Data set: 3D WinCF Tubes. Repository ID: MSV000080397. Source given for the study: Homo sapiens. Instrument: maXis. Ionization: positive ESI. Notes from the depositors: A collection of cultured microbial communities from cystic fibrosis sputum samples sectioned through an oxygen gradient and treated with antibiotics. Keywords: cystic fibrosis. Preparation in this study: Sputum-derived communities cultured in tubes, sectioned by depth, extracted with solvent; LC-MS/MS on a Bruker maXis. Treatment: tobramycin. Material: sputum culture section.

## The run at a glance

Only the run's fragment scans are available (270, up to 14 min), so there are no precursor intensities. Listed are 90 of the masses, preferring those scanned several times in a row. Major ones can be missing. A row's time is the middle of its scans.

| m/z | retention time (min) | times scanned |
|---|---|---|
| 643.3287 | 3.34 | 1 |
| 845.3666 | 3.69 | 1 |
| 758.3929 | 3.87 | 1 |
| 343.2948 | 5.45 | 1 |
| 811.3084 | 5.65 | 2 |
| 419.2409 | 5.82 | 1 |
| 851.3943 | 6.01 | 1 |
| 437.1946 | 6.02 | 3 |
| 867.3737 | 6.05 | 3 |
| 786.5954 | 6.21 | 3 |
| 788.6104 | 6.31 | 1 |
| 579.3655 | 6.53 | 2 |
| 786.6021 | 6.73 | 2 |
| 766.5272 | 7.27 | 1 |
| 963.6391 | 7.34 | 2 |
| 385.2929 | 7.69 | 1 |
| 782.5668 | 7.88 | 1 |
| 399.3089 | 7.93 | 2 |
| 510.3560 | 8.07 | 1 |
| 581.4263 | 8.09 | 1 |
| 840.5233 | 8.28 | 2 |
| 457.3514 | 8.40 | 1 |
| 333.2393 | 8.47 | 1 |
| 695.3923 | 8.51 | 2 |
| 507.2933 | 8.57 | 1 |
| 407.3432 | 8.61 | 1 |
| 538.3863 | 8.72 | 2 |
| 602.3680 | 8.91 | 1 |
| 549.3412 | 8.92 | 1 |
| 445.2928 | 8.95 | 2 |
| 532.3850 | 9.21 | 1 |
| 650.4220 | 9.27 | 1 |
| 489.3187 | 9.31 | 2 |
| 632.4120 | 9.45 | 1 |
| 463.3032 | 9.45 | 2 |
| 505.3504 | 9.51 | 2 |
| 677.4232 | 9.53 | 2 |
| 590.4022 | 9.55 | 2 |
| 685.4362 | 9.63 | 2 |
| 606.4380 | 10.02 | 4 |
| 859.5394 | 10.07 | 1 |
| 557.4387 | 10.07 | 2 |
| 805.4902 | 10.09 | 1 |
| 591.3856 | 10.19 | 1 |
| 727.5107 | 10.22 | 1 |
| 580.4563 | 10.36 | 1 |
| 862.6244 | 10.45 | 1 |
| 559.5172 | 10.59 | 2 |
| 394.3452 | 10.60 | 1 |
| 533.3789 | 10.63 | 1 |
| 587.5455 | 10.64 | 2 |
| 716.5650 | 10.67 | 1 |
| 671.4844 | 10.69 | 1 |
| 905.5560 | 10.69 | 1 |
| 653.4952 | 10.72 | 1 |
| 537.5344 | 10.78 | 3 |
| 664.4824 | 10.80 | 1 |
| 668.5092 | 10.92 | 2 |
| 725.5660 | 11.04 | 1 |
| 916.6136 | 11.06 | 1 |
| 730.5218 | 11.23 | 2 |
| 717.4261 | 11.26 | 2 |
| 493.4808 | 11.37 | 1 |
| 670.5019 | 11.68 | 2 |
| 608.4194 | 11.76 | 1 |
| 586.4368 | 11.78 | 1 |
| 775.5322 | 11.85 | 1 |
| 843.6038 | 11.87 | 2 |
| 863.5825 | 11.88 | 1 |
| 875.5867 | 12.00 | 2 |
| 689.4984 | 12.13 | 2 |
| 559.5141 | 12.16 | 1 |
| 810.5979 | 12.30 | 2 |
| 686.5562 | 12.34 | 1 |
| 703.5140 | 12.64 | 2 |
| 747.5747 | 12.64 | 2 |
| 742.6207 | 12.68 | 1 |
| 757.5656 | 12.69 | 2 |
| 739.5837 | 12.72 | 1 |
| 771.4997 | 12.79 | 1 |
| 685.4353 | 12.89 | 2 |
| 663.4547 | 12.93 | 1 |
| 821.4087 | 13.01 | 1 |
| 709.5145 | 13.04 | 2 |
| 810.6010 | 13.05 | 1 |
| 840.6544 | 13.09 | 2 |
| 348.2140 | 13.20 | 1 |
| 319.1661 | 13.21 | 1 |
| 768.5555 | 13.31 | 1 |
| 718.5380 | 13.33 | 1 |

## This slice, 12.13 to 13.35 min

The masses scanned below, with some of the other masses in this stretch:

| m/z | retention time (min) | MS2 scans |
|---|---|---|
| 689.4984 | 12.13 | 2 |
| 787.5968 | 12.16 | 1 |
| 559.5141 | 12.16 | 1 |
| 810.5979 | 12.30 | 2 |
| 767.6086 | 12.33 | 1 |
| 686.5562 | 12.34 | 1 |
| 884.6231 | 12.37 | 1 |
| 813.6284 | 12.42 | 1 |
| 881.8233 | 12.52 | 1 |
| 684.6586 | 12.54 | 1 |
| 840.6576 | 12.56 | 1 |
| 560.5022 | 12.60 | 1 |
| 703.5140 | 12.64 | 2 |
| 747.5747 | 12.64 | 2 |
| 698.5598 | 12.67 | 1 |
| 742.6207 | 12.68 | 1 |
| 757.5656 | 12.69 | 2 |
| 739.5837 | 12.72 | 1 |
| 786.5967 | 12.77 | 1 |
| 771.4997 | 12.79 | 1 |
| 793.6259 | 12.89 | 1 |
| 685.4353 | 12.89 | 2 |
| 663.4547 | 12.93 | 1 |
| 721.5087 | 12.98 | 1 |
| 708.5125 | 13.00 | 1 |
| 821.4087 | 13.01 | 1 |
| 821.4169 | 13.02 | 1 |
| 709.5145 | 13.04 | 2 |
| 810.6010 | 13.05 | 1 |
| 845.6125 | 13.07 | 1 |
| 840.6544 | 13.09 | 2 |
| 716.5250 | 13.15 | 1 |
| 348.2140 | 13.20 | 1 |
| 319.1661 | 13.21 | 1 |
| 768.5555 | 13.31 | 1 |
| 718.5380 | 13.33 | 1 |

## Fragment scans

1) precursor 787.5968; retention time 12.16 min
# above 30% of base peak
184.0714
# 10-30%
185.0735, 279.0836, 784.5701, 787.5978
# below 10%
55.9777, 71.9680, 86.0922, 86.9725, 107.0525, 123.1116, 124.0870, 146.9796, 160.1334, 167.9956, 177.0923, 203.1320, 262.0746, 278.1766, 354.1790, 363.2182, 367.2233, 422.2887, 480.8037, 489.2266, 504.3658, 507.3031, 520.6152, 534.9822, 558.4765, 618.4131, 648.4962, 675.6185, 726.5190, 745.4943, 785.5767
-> Likely formula C43H80NO8P ([M+NH4]+, ion C43H84N2O8P+). (p = 0.75).
Peak formulas, by exact mass: 160.1334 = C8H18NO2+; 422.2887 = C24H40NO5+; 507.3031 = C25H48O8P+; 618.4131 = C32H61NO8P+; 648.4962 = C35H71NO7P+; 787.5978 = C43H84N2O8P+ (precursor)

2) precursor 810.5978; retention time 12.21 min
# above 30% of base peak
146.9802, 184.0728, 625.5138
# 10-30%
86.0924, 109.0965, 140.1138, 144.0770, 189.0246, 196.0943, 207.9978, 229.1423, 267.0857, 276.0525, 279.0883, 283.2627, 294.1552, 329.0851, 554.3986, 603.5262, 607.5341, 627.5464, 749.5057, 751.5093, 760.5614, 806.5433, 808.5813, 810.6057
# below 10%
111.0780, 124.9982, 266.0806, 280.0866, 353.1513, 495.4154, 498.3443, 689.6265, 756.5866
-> Probably PC 38:4, C46H84NO8P, as [M+H]+. (p = 0.75).
Peak formulas, by exact mass: 124.9982 = C2H6O4P+; 229.1423 = C12H21O4+; 266.0806 = C16H12NO3+; 283.2627 = C18H35O2+; 756.5866 = C43H83NO7P+; 760.5614 = C45H79NO6P+; 810.6057 = C46H85NO8P+ (precursor)

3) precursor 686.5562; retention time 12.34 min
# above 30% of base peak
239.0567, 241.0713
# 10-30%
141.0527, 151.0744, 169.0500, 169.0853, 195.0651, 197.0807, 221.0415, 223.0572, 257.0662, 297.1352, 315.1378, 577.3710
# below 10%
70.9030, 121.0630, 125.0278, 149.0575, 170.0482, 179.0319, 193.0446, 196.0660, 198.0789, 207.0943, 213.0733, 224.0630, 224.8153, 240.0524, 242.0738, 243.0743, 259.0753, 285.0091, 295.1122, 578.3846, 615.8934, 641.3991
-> Best ion formula, uncertain: C39H76NO8+. A better scan would help confirm this. (p = 0.79).
Peak formulas, by exact mass: 121.0630 = C8H9O+; 141.0527 = C7H9O3+; 151.0744 = C9H11O2+; 169.0500 = C8H9O4+; 169.0853 = C9H13O3+; 179.0319 = C9H7O4+; 195.0651 = C10H11O4+; 197.0807 = C10H13O4+; 213.0733 = C10H13O5+; 241.0713 = C11H13O6+; 257.0662 = C11H13O7+

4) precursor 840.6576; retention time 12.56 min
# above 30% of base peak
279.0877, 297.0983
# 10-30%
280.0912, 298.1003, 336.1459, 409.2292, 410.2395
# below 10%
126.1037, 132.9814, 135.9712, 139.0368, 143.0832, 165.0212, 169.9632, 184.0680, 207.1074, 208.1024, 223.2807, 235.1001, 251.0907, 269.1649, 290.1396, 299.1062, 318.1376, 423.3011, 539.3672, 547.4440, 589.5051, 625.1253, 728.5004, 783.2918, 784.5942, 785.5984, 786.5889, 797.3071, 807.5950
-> Best ion formula, uncertain: C48H90NO10+. A better scan would help confirm this. (p = 0.78).
Peak formulas, by exact mass: 251.0907 = C13H15O5+; 290.1396 = C16H20NO4+; 299.1062 = C21H15O2+; 318.1376 = C10H24NO10+; 336.1459 = C17H22NO6+; 410.2395 = C18H36NO9+; 423.3011 = C32H39+; 784.5942 = C44H82NO10+

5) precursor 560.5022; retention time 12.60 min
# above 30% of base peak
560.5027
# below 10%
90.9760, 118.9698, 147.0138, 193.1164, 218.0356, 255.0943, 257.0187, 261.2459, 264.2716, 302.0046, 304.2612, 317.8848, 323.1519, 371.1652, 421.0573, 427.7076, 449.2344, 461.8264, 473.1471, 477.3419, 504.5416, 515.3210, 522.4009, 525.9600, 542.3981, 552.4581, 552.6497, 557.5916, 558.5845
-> The ion is C34H67NNaO3+. This ion alone may not settle the call.

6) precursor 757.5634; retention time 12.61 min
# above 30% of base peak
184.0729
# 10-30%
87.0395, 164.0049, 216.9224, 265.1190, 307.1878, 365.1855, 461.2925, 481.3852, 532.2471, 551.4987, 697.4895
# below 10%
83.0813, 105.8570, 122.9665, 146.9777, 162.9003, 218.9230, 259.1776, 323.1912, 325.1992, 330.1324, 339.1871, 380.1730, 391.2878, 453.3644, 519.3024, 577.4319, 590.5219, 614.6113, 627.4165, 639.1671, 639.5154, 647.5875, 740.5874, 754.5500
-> A weak lead: SM 40:7;O2, C45H79N2O6P, [M+H-H2O]+. (p = 0.58).
Peak formulas, by exact mass: 461.2925 = C26H42N2O3P+; 627.4165 = C38H60O5P+; 639.5154 = C37H72N2O4P+; 647.5875 = C44H75N2O+; 697.4895 = C43H70O5P+

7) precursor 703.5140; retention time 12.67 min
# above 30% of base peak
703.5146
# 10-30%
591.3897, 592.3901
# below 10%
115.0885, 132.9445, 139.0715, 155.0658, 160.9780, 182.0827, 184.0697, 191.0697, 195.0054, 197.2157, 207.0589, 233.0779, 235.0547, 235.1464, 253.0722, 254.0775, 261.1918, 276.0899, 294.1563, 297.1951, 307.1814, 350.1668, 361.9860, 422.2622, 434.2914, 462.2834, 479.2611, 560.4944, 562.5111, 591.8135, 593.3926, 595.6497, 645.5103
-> Best ion formula, uncertain: C40H72NaO8+. This ion alone may not settle the call. (p = 0.59).
Peak formulas, by exact mass: 139.0715 = C6H12NaO2+; 191.0697 = C11H11O3+; 233.0779 = C11H14NaO4+; 479.2611 = C24H40NaO8+; 591.3897 = C32H56NaO8+; 645.5103 = C40H69O6+; 703.5146 = C40H72NaO8+ (precursor)

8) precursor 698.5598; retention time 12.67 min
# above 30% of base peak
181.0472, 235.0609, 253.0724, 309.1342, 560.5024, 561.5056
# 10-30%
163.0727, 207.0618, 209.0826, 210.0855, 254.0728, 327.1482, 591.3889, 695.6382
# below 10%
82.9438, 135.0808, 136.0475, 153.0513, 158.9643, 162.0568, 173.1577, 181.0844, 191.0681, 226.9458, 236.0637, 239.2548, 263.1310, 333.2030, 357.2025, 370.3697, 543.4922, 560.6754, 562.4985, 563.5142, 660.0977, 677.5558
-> Best ion formula, uncertain: C40H76NO8+.

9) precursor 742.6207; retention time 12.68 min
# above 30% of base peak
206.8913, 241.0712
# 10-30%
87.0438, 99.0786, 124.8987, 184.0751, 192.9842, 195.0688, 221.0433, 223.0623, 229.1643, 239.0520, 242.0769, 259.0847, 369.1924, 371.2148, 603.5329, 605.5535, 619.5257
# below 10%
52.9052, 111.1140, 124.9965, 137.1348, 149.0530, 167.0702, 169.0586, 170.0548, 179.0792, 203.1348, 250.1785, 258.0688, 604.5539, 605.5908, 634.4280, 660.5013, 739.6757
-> Best ion formula, uncertain: C43H84NO8+.

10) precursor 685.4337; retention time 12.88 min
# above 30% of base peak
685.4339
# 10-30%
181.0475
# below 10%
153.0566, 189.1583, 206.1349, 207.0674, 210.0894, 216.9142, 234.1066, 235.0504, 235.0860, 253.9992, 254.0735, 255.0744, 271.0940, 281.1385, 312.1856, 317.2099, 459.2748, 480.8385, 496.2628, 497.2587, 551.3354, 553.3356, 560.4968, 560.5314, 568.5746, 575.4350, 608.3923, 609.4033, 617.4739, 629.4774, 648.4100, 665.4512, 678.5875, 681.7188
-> The ion is C42H63NaO4P+. This ion alone may not settle the call.

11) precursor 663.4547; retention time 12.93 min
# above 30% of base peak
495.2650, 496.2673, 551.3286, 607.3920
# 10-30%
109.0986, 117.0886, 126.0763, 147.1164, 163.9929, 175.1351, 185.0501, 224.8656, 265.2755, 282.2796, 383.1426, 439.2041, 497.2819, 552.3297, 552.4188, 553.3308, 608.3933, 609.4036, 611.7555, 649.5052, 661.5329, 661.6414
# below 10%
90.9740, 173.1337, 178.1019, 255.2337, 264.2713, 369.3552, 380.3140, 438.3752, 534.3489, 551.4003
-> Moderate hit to Tris(2,4-di-tert-butylphenyl)phosphate, CC(C)(C)c1ccc(OP(=O)(Oc2ccc(C(C)(C)C)cc2C(C)(C)C)Oc2ccc(C(C)(C)C)cc2C(C)(C)C)c(C(C)(C)C)c1; C42H63O4P as [M+H]+. The formula is firmer than the structure.
Peak formulas, by exact mass: 383.1426 = C22H24O4P+; 439.2041 = C26H32O4P+; 495.2650 = C30H40O4P+; 551.3286 = C34H48O4P+; 607.3920 = C38H56O4P+; 609.4036 = C38H58O4P+

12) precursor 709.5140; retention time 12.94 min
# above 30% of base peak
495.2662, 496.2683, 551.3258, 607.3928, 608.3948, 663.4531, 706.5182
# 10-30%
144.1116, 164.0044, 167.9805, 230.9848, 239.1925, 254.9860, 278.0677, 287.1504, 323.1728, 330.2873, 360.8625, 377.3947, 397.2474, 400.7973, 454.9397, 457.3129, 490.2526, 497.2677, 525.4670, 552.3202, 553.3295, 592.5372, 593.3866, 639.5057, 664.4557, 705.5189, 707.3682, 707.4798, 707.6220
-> By mass alone: 144.1116 C6H14N3O+.

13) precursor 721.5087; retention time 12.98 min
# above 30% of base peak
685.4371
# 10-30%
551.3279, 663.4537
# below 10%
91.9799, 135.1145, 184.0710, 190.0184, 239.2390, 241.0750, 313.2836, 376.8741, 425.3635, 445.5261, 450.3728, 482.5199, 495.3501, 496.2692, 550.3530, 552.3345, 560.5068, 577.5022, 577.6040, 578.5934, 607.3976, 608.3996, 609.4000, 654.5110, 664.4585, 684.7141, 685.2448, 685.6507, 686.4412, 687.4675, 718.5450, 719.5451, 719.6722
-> Best ion formula, uncertain: C44H70N2O4P+. This ion alone may not settle the call. Some main peaks are unassigned, so the spectrum may be mixed.

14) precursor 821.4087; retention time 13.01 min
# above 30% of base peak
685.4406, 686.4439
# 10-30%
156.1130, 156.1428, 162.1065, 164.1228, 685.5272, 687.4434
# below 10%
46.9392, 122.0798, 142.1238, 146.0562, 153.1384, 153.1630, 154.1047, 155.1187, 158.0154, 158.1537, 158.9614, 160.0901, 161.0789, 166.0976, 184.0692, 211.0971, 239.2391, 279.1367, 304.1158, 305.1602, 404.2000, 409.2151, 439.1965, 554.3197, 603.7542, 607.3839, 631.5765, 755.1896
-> By mass alone: 155.1187 C8H15N2O+, 153.1630 C11H21+, 153.1384 C9H17N2+, 122.0798 C4H12NO3+.

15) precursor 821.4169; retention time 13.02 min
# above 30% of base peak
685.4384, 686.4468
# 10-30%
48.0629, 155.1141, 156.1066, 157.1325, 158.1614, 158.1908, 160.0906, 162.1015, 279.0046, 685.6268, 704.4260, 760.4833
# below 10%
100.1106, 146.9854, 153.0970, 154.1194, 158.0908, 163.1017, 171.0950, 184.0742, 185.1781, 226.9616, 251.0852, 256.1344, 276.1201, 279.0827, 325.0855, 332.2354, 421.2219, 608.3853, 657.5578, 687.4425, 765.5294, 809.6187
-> By mass alone: 158.1908 C10H24N+, 100.1106 C6H14N+.

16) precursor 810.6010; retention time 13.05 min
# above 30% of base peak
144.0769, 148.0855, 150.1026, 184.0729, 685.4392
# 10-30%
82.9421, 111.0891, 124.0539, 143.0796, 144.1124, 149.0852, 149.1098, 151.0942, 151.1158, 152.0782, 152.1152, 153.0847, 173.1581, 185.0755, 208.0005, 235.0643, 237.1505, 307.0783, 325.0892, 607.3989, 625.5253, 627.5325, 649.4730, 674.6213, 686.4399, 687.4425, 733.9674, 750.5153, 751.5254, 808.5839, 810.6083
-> Probably PC 38:4, C46H84NO8P, as [M+H]+.

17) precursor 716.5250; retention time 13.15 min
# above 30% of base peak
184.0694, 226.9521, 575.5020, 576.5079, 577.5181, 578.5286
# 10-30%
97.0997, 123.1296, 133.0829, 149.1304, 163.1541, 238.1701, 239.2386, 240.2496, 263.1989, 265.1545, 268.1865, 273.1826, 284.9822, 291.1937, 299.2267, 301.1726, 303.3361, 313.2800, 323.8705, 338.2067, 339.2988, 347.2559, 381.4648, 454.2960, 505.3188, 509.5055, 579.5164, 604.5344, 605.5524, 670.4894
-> Best ion formula, uncertain: C39H75NO8P+. (p = 0.75).
Peak formulas, by exact mass: 97.0997 = C7H13+; 263.1989 = C17H27O2+; 265.1545 = C12H26O4P+; 273.1826 = C18H25O2+; 291.1937 = C18H27O3+; 338.2067 = C15H33NO5P+; 347.2559 = C22H35O3+; 509.5055 = C37H65+; 575.5020 = C37H67O4+; 577.5181 = C37H69O4+

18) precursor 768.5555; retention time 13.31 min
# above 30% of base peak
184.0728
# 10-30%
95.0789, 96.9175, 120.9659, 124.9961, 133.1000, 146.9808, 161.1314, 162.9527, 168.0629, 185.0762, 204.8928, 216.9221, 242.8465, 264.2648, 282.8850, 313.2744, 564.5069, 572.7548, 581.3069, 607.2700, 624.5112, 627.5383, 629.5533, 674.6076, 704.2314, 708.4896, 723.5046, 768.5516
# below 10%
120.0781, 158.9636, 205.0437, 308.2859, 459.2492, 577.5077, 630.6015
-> Best ion formula, uncertain: C43H79NO8P+.

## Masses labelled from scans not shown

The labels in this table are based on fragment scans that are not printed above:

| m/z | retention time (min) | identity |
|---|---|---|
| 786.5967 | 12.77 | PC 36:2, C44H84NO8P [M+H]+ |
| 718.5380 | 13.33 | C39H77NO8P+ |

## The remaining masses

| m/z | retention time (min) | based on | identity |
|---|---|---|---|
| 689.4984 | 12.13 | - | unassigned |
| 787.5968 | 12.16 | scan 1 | probably C43H80NO8P [M+NH4]+ |
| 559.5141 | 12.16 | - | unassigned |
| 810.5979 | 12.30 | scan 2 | likely PC 38:4, C46H84NO8P [M+H]+ |
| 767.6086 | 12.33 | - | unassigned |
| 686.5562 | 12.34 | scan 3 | tentatively C39H76NO8+ |
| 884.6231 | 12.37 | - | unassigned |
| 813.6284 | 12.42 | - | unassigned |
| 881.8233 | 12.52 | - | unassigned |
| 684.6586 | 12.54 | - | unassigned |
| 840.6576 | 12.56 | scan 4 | tentatively C48H90NO10+ |
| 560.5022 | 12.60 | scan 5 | probably C34H67NNaO3+ |
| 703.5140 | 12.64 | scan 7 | tentatively C40H72NaO8+ |
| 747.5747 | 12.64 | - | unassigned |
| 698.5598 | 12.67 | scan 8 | tentatively C40H76NO8+ |
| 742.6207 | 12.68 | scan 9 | tentatively C43H84NO8+ |
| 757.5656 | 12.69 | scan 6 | tentatively SM 40:7;O2, C45H79N2O6P [M+H-H2O]+ |
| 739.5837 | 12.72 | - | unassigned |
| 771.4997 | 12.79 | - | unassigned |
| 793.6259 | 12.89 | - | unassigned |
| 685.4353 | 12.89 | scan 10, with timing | probably [M+Na]+ of the molecule that gives 663.4547 (tentatively Tris(2,4-di-tert-butylphenyl)phosphate or an isomer), usually a lab contaminant |
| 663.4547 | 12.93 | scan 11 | tentatively Tris(2,4-di-tert-butylphenyl)phosphate or an isomer, C42H63O4P [M+H]+, usually a lab contaminant |
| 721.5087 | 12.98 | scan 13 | tentatively C44H70N2O4P+ (the spectrum may be mixed) |
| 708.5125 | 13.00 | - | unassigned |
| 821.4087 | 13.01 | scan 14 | unassigned |
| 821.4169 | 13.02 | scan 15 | unassigned |
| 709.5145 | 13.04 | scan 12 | unassigned |
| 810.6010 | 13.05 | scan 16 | likely PC 38:4, C46H84NO8P [M+H]+ |
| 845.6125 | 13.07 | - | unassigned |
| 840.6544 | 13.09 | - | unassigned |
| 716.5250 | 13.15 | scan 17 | tentatively C39H75NO8P+ |
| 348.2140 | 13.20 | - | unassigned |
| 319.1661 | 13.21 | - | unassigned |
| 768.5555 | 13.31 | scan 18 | tentatively C43H79NO8P+ |

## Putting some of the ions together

- At 12.93 min, 2 masses probably come from one molecule, tentatively Tris(2,4-di-tert-butylphenyl)phosphate or an isomer (C42H63O4P), usually a lab contaminant: 663.4547 [M+H]+ and 685.4353 [M+Na]+.